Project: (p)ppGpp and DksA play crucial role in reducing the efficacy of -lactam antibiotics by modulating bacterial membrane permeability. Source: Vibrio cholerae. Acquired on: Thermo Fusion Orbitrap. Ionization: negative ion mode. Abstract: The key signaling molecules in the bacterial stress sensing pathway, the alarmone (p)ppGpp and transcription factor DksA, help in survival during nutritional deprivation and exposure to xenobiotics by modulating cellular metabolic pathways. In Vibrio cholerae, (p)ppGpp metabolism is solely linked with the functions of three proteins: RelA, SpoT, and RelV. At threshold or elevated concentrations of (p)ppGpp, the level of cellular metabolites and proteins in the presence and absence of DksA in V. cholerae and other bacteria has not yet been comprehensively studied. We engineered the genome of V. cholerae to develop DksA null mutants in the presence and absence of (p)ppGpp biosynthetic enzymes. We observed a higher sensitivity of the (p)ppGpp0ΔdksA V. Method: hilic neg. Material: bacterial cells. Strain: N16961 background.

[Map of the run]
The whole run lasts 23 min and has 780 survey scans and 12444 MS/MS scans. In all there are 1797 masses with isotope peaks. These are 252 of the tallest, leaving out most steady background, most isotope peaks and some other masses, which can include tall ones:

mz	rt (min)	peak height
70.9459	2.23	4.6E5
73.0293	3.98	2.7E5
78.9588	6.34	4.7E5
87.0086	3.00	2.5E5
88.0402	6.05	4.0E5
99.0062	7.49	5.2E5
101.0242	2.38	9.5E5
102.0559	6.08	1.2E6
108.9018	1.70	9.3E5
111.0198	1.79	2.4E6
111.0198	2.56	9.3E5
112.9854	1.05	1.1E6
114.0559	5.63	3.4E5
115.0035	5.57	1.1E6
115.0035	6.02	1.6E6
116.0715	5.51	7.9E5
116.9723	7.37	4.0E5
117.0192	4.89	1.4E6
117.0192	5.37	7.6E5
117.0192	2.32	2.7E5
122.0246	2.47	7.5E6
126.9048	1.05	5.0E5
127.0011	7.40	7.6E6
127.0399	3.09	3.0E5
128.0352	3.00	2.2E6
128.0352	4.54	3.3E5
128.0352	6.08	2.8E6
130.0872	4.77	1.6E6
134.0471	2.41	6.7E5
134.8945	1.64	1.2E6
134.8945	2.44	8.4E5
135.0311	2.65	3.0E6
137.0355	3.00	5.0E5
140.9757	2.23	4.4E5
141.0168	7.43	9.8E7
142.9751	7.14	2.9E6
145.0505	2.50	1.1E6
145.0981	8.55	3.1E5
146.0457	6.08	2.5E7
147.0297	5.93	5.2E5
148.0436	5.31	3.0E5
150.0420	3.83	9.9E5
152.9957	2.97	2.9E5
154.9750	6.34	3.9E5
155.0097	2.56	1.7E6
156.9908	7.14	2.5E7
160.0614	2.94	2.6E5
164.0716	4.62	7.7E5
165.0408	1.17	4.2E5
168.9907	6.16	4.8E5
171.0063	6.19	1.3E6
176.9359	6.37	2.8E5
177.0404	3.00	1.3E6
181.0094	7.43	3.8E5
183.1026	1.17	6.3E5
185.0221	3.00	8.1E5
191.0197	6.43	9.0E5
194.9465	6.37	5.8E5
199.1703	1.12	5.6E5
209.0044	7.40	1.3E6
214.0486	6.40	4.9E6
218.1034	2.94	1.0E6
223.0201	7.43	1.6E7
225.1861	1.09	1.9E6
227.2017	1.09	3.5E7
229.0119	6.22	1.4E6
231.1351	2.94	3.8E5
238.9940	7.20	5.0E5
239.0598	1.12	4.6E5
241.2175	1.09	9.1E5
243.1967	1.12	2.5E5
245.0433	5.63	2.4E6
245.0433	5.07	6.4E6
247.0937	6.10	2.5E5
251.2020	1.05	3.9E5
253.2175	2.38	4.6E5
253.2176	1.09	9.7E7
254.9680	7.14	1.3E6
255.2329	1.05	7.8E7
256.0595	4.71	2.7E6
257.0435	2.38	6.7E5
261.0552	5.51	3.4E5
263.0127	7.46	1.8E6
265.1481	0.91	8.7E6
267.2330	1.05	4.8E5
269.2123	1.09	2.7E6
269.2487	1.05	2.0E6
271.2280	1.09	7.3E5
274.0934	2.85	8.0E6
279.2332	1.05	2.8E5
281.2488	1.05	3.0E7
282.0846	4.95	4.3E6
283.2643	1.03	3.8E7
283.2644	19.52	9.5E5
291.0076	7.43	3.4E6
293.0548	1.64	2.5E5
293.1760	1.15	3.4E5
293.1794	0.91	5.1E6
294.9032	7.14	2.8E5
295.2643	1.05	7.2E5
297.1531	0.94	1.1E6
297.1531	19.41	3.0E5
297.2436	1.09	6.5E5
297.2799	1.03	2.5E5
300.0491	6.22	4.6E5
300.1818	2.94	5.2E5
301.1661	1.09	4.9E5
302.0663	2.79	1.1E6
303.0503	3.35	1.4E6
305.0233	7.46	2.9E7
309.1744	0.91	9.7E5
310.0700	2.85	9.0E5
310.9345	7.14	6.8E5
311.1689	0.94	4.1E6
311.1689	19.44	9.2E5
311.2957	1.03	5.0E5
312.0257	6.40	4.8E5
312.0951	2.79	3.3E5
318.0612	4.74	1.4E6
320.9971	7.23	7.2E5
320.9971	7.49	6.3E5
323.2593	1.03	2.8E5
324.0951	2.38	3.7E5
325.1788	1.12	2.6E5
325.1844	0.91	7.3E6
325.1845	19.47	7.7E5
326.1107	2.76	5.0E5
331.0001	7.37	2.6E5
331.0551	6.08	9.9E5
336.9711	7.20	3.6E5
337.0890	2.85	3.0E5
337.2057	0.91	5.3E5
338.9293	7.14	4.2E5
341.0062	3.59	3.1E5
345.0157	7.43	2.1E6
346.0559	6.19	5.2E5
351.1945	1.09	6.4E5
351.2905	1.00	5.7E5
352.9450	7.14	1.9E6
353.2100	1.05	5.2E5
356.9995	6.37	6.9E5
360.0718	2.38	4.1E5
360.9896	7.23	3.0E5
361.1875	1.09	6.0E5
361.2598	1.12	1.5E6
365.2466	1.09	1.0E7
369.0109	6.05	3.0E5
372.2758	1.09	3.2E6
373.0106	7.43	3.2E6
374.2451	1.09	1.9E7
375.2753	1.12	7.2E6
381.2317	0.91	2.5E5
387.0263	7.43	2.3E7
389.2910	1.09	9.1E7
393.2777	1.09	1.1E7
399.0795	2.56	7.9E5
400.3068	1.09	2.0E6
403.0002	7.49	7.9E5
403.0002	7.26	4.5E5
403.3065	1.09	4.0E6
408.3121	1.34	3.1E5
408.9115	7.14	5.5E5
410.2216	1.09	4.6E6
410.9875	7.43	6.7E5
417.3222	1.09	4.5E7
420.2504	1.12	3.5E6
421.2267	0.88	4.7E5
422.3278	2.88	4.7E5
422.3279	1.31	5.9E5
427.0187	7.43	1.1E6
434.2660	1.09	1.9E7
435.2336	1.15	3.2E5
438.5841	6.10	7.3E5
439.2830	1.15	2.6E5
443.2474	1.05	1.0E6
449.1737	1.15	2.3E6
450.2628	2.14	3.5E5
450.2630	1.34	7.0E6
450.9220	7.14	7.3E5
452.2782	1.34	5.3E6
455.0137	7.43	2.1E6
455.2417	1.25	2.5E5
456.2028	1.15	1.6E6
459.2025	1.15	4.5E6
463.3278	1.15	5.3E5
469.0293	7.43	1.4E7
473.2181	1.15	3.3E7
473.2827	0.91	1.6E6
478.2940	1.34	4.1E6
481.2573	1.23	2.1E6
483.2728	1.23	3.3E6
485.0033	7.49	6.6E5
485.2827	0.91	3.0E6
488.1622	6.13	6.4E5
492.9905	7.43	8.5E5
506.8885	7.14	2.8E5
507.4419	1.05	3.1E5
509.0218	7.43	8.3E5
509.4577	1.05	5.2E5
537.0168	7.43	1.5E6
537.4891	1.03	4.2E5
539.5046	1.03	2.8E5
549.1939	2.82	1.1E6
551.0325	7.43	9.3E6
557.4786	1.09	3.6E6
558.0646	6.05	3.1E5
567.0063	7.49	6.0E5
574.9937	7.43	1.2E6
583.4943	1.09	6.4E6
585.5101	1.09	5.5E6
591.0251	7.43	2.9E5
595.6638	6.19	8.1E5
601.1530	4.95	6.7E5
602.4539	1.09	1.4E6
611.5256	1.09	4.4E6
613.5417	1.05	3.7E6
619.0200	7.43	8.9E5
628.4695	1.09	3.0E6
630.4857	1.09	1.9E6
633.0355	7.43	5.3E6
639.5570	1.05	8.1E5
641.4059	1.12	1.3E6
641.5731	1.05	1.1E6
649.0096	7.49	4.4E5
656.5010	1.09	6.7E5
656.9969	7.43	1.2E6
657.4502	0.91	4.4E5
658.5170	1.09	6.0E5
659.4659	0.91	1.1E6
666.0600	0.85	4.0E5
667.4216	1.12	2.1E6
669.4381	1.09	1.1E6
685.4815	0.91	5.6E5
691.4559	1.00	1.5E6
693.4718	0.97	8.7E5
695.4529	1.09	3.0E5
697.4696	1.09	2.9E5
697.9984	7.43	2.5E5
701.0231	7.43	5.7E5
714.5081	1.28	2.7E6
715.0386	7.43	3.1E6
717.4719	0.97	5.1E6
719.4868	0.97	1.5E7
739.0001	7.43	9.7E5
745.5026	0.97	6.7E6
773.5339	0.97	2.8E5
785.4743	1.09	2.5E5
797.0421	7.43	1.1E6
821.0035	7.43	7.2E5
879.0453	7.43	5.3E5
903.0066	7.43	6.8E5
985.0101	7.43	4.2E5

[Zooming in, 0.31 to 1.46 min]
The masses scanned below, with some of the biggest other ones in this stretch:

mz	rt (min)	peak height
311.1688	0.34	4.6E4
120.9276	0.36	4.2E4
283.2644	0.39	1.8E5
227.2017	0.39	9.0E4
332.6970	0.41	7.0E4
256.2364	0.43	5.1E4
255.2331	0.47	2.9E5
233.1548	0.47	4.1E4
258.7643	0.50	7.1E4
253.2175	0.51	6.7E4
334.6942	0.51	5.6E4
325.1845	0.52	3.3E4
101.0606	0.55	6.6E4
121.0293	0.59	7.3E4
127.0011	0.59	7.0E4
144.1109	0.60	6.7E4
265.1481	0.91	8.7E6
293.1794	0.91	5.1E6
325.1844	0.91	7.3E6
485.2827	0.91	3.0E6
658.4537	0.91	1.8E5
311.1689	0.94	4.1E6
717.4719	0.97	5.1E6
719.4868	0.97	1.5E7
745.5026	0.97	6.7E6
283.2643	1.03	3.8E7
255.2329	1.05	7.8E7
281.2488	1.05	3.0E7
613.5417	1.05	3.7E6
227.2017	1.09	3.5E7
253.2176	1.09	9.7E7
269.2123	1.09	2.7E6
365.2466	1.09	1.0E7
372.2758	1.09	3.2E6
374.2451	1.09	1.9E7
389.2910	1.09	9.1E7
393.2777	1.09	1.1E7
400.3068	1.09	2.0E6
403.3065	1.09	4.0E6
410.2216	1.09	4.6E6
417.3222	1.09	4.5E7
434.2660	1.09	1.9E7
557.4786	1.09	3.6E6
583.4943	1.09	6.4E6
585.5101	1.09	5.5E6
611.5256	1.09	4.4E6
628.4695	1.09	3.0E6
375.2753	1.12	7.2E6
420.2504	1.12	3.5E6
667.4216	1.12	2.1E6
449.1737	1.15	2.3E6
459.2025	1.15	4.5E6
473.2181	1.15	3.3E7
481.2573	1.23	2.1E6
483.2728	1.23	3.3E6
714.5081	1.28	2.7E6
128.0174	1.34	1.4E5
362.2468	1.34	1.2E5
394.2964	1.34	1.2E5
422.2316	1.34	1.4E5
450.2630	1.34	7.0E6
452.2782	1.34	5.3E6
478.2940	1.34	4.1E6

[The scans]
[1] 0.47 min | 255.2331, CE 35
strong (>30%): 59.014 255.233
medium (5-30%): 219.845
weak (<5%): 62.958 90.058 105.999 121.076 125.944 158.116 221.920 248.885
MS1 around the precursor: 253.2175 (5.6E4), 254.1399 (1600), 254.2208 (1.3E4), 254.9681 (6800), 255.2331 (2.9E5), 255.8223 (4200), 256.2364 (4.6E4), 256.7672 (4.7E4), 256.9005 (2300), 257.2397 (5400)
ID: C16H31O2-; most likely C16H32O2 as [M-H]-. No structure assigned. Estimated probability 0.75.
Assigned peaks: 255.233: C16H31O2- (precursor) | 59.014: C2H3O2-

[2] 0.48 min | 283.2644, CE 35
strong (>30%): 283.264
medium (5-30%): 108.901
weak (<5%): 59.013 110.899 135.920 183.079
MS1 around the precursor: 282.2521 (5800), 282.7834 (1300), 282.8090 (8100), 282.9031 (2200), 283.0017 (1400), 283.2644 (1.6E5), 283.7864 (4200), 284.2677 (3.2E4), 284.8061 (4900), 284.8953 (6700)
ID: Best ion formula, uncertain: C18H35O2-.

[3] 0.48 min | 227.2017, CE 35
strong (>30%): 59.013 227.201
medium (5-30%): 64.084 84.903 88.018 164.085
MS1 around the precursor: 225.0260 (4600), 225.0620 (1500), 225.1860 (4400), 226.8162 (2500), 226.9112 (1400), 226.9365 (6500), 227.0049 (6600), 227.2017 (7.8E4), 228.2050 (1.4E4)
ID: C14H27O2-; most likely C14H28O2 as [M-H]-. No structure assigned. Estimated probability 0.75.
Assigned peaks: 227.201: C14H27O2- (precursor) | 59.013: C2H3O2-
Chance of each structure for C14H28O2 [M-H]-: Dodecyl acetate, CCCCCCCCCCCCOC(C)=O (0.25) | dodecan-6-yl acetate, CCCCCCC(CCCCC)OC(C)=O (0.03) | other (0.72)

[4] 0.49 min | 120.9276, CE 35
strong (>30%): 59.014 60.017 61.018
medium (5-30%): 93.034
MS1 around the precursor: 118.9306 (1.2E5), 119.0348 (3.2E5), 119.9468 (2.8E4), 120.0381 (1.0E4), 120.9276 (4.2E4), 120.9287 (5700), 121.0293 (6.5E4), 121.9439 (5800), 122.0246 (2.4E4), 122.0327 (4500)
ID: No confident formula. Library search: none. The spectrum may be mixed.

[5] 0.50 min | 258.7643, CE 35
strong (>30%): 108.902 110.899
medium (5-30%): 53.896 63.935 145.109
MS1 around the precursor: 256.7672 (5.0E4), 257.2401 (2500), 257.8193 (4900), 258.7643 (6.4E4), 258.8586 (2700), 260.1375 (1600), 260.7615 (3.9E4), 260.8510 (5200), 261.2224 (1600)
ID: Likely inorganic or metal-containing ion. Estimated probability 0.65.

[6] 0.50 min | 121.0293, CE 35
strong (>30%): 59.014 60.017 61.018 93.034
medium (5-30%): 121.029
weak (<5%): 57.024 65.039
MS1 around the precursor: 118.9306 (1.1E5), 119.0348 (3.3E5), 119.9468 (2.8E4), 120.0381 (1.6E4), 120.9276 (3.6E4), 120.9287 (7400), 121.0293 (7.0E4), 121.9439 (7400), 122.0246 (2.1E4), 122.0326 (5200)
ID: C7H5O2-; most likely C7H6O2 as [M-H]-. No structure assigned.

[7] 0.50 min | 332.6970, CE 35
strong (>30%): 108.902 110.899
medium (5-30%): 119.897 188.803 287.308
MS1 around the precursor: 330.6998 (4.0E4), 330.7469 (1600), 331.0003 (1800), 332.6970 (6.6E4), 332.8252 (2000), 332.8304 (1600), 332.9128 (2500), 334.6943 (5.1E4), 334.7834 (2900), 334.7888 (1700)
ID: Likely inorganic or metal-containing ion. Estimated probability 0.65.

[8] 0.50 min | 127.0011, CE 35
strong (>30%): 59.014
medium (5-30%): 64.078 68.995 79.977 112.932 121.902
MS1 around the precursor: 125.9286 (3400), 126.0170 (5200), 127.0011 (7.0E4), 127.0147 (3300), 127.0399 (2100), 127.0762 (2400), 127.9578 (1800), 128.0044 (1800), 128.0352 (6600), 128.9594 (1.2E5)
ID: Best ion formula, uncertain: C3H2F3O2-. This scan alone may not settle the call. Some main peaks are unassigned, so the spectrum may be mixed.

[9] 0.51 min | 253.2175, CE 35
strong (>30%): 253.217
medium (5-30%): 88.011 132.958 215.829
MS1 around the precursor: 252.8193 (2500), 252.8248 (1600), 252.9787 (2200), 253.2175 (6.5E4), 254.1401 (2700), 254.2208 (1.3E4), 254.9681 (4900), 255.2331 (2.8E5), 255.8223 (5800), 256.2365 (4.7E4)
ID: Best ion formula, uncertain: C16H29O2-. This scan alone may not settle the call.

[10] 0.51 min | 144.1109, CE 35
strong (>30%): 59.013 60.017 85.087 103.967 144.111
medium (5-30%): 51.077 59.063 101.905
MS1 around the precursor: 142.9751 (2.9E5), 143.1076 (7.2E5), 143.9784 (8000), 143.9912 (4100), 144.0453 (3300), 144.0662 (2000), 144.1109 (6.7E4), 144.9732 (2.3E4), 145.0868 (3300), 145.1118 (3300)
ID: Best ion formula, uncertain: C8H15O2-. What was isolated is the M+1 isotope of that ion.

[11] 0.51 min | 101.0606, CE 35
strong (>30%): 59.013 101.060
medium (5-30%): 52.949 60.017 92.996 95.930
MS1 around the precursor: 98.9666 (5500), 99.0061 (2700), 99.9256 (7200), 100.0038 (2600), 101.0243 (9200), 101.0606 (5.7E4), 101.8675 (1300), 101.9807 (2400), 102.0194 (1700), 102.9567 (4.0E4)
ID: C5H9O2-; most likely C5H10O2 as [M-H]-. No structure assigned. This scan alone may not settle the call. Estimated probability 0.71.
Assigned peaks: 101.060: C5H9O2- (precursor) | 59.013: C2H3O2- loss of C3H6
Chance of each structure for C5H10O2 [M-H]-: Isopropyl acetate, CC(=O)OC(C)C (0.25) | Propyl acetate, CCCOC(C)=O (0.14) | isovalerate, CC(C)CC(=O)O (0.04) | pent-4-ene-2,2-diol, C=CCC(C)(O)O (0.03) | other (0.54)

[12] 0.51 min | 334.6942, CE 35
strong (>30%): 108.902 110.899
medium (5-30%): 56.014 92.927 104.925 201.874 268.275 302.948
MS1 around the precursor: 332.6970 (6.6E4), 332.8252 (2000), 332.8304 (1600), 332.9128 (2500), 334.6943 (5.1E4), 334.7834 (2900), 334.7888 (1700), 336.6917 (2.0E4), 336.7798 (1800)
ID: Likely inorganic or metal-containing ion. This scan alone may not settle the call. Estimated probability 0.78.

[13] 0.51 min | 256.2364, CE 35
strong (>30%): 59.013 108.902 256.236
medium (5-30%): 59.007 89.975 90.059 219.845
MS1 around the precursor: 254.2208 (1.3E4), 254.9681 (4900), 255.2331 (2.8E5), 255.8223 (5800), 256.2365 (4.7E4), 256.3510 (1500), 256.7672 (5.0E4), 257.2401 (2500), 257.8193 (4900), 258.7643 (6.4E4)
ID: Ion formula C16H31O2-; adduct and structure open. What was isolated is the M+1 isotope of that ion. The spectrum may be mixed.

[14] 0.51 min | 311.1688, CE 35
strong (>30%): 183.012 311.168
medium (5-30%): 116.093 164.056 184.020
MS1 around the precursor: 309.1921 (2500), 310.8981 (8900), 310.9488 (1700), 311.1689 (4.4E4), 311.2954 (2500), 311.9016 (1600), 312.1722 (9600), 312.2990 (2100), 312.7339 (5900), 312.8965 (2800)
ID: Best ion formula, uncertain: C17H27O3S-. Estimated probability 0.52. Likely class: Benzene and substituted derivatives.
Assigned peaks: 311.168: C17H27O3S- (precursor) | 184.020: C8H8O3S-• | 183.012: C8H7O3S-
Chance of each structure for C17H28O3S [M-H]-: 4-undecylbenzenesulfonic acid, CCCCCCCCCCCc1ccc(S(=O)(=O)O)cc1 (0.18) | 4-undecan-3-ylbenzenesulfonic acid, CCCCCCCCC(CC)c1ccc(S(=O)(=O)O)cc1 (0.08) | C11-LAS, CCCCCCC(CCCC)c1ccc(S(=O)(=O)O)cc1 (0.06) | other (0.68)

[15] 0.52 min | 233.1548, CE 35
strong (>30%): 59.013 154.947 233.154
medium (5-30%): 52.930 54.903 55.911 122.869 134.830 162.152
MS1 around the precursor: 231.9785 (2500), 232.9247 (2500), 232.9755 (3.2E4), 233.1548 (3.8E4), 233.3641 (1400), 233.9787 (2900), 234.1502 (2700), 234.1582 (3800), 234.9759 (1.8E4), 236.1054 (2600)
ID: Best ion formula, uncertain: C15H21O2-.

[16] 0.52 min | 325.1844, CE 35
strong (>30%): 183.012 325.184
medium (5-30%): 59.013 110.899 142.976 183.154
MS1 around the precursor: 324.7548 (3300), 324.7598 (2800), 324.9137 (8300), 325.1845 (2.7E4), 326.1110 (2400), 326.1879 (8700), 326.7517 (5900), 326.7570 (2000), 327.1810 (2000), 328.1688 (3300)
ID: Best ion formula, uncertain: C18H29O3S-. This scan alone may not settle the call. Estimated probability 0.70.
Assigned peaks: 325.184: C18H29O3S- (precursor) | 183.012: C8H7O3S- | 59.013: C2H3O2-
Chance of each structure for C18H30O3S [M-H]-: Dodecylbenzenesulfonic acid, CCCCCCCCCCCCc1ccc(S(=O)(=O)O)cc1 (0.11) | 2-dodecylbenzenesulfonic acid, CCCCCCCCCCCCc1ccccc1S(=O)(=O)O (0.05) | 4-dodecan-3-ylbenzenesulfonic acid, CCCCCCCCCC(CC)c1ccc(S(=O)(=O)O)cc1 (0.05) | other (0.79)

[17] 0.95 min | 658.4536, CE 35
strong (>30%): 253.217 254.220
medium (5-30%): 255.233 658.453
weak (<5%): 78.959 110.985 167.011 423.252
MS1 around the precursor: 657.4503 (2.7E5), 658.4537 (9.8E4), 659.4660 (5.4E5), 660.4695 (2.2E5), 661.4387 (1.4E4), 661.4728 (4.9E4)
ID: [M-H]- of C36H67O8P; a weak lead is CCCCCCC=CCCCCCCCC(=O)OCC(COP(=O)(O)OC)OC(=O)CCCCCCCC=CCCCCCC or something close to it. Estimated probability 0.52. Likely class: Glycerophospholipids. What was isolated is the M+1 isotope of that ion.

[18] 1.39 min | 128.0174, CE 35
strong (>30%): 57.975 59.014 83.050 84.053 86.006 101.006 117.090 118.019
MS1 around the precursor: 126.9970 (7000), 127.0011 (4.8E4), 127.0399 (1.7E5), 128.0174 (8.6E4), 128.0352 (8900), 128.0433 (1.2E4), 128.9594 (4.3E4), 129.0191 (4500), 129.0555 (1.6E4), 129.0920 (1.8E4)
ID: Best ion formula, uncertain: C5H6NOS-. This scan alone may not settle the call. Some main peaks are unassigned, so the spectrum may be mixed.

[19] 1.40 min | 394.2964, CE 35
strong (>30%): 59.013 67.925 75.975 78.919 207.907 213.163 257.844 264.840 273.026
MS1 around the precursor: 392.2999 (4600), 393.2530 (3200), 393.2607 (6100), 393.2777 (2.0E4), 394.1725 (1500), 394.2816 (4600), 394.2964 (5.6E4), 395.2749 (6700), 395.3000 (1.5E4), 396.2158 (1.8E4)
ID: Best ion formula, uncertain: C23H40NO4-. Some main peaks are unassigned, so the spectrum may be mixed.

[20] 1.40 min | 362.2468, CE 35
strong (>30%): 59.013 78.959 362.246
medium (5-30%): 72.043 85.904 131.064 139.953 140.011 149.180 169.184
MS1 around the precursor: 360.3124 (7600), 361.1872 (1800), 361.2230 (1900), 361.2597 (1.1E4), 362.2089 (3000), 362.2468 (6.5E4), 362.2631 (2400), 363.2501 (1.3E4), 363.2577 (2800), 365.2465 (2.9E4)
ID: Ion formula C18H37NO4P-; adduct and structure open. This scan alone may not settle the call. Estimated probability 0.93.
Assigned peaks: 362.246: C18H37NO4P- (precursor) | 140.011: C2H7NO4P- | 78.959: O3P-

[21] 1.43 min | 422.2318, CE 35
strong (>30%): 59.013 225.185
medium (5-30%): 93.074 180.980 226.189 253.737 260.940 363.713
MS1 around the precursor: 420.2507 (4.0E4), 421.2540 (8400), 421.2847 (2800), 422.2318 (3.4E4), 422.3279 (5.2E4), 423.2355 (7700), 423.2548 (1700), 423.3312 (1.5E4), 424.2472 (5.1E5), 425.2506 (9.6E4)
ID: Tentatively the lipid LPE 14:1 (C19H38NO7P, [M-H]-). Estimated probability 0.55. The spectrum may be mixed.
Assigned peaks: 225.185: C14H25O2- | 59.013: C2H3O2-

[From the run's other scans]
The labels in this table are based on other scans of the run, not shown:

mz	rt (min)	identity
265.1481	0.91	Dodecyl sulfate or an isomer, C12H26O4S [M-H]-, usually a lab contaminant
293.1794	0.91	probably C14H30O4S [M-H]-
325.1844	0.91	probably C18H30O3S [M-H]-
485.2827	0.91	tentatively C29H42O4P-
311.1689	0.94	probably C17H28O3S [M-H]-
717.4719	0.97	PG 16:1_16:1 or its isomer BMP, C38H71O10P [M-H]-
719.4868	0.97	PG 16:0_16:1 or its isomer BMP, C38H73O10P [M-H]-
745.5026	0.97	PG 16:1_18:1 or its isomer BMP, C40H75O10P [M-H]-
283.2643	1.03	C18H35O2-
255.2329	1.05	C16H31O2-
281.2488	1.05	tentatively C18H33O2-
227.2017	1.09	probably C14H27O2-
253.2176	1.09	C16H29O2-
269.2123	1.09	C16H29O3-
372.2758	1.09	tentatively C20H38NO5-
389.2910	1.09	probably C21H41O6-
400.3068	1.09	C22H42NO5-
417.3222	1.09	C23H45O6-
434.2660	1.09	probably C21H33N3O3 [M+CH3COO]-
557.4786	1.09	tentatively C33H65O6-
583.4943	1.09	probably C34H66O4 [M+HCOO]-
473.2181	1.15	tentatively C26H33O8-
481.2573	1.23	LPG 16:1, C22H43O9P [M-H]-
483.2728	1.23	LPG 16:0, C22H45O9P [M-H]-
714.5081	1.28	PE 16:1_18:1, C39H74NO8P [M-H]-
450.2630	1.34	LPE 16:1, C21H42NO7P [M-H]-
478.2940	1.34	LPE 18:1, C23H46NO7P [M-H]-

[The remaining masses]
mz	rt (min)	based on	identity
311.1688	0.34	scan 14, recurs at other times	tentatively C17H27O3S- (perhaps background, or a peak's tail)
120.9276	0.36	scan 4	unknown
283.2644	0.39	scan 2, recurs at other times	tentatively C18H35O2- (perhaps background, or a peak's tail)
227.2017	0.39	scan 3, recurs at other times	probably C14H28O2 [M-H]- (perhaps background, or a peak's tail)
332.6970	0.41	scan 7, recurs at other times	probably an inorganic or metal-containing ion (perhaps background, or a peak's tail)
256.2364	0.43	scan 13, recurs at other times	perhaps an isotope peak of C16H31O2- (perhaps background, or a peak's tail)
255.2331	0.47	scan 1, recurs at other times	probably C16H32O2 [M-H]- (perhaps background, or a peak's tail)
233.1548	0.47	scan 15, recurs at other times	tentatively C15H21O2- (perhaps background, or a peak's tail)
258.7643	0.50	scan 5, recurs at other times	probably an inorganic or metal-containing ion (perhaps background, or a peak's tail)
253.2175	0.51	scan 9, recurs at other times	tentatively C16H29O2- (perhaps background, or a peak's tail)
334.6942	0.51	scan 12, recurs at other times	probably an inorganic or metal-containing ion (perhaps background, or a peak's tail)
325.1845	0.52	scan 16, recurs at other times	tentatively C18H29O3S- (perhaps background, or a peak's tail)
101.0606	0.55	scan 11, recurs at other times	probably C5H10O2 [M-H]- (perhaps background, or a peak's tail)
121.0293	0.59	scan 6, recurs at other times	probably C7H6O2 [M-H]- (perhaps background, or a peak's tail)
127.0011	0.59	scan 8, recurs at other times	tentatively C3H2F3O2- (the spectrum may be mixed) (perhaps background, or a peak's tail)
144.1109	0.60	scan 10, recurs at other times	perhaps an isotope peak of C8H15O2- (perhaps background, or a peak's tail)
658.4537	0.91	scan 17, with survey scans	probably an isotope peak of 657.4502
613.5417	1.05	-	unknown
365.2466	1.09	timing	probably [M+Cl]- of the molecule that gives 389.2910 (C19H38O4)
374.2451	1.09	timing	probably [M-H]- of the molecule that gives 434.2660 (C21H33N3O3)
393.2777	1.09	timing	probably [M+Cl]- of the molecule that gives 417.3222 (C21H42O4)
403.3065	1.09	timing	probably [M+HCOO]- of the molecule that gives 417.3222 (C21H42O4)
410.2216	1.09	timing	probably [M+Cl]- of the molecule that gives 434.2660 (C21H33N3O3)
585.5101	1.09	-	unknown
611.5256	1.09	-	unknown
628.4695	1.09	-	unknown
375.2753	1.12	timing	probably [M+HCOO]- of the molecule that gives 389.2910 (C19H38O4)
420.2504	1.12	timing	probably [M+HCOO]- of the molecule that gives 434.2660 (C21H33N3O3)
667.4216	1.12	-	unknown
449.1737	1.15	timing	probably [M+Cl]- of the molecule that gives 473.2181 (tentatively C24H30O6)
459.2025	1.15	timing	probably [M+HCOO]- of the molecule that gives 473.2181 (tentatively C24H30O6)
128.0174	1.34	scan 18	tentatively C5H6NOS- (the spectrum may be mixed)
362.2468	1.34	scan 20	probably C18H37NO4P-
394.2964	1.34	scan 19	tentatively C23H40NO4- (the spectrum may be mixed)
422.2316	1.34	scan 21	tentatively LPE 14:1, C19H38NO7P [M-H]- (the spectrum may be mixed)
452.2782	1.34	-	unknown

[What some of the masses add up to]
- At 1.09 min, 4 masses probably come from one molecule, C21H33N3O3: 434.2660 [M+CH3COO]-, 374.2451 [M-H]-, 420.2504 [M+HCOO]- and 410.2216 [M+Cl]-.
- At 1.09 min, 3 masses probably come from one molecule, C19H38O4: 389.2910 [M+CH3COO]-, 375.2753 [M+HCOO]- and 365.2466 [M+Cl]-.
- At 1.09 min, 3 masses probably come from one molecule, C21H42O4: 417.3222 [M+CH3COO]-, 403.3065 [M+HCOO]- and 393.2777 [M+Cl]-.
- At 1.15 min, 3 masses probably come from one molecule, C24H30O6: 473.2181 [M+CH3COO]-, 459.2025 [M+HCOO]- and 449.1737 [M+Cl]-.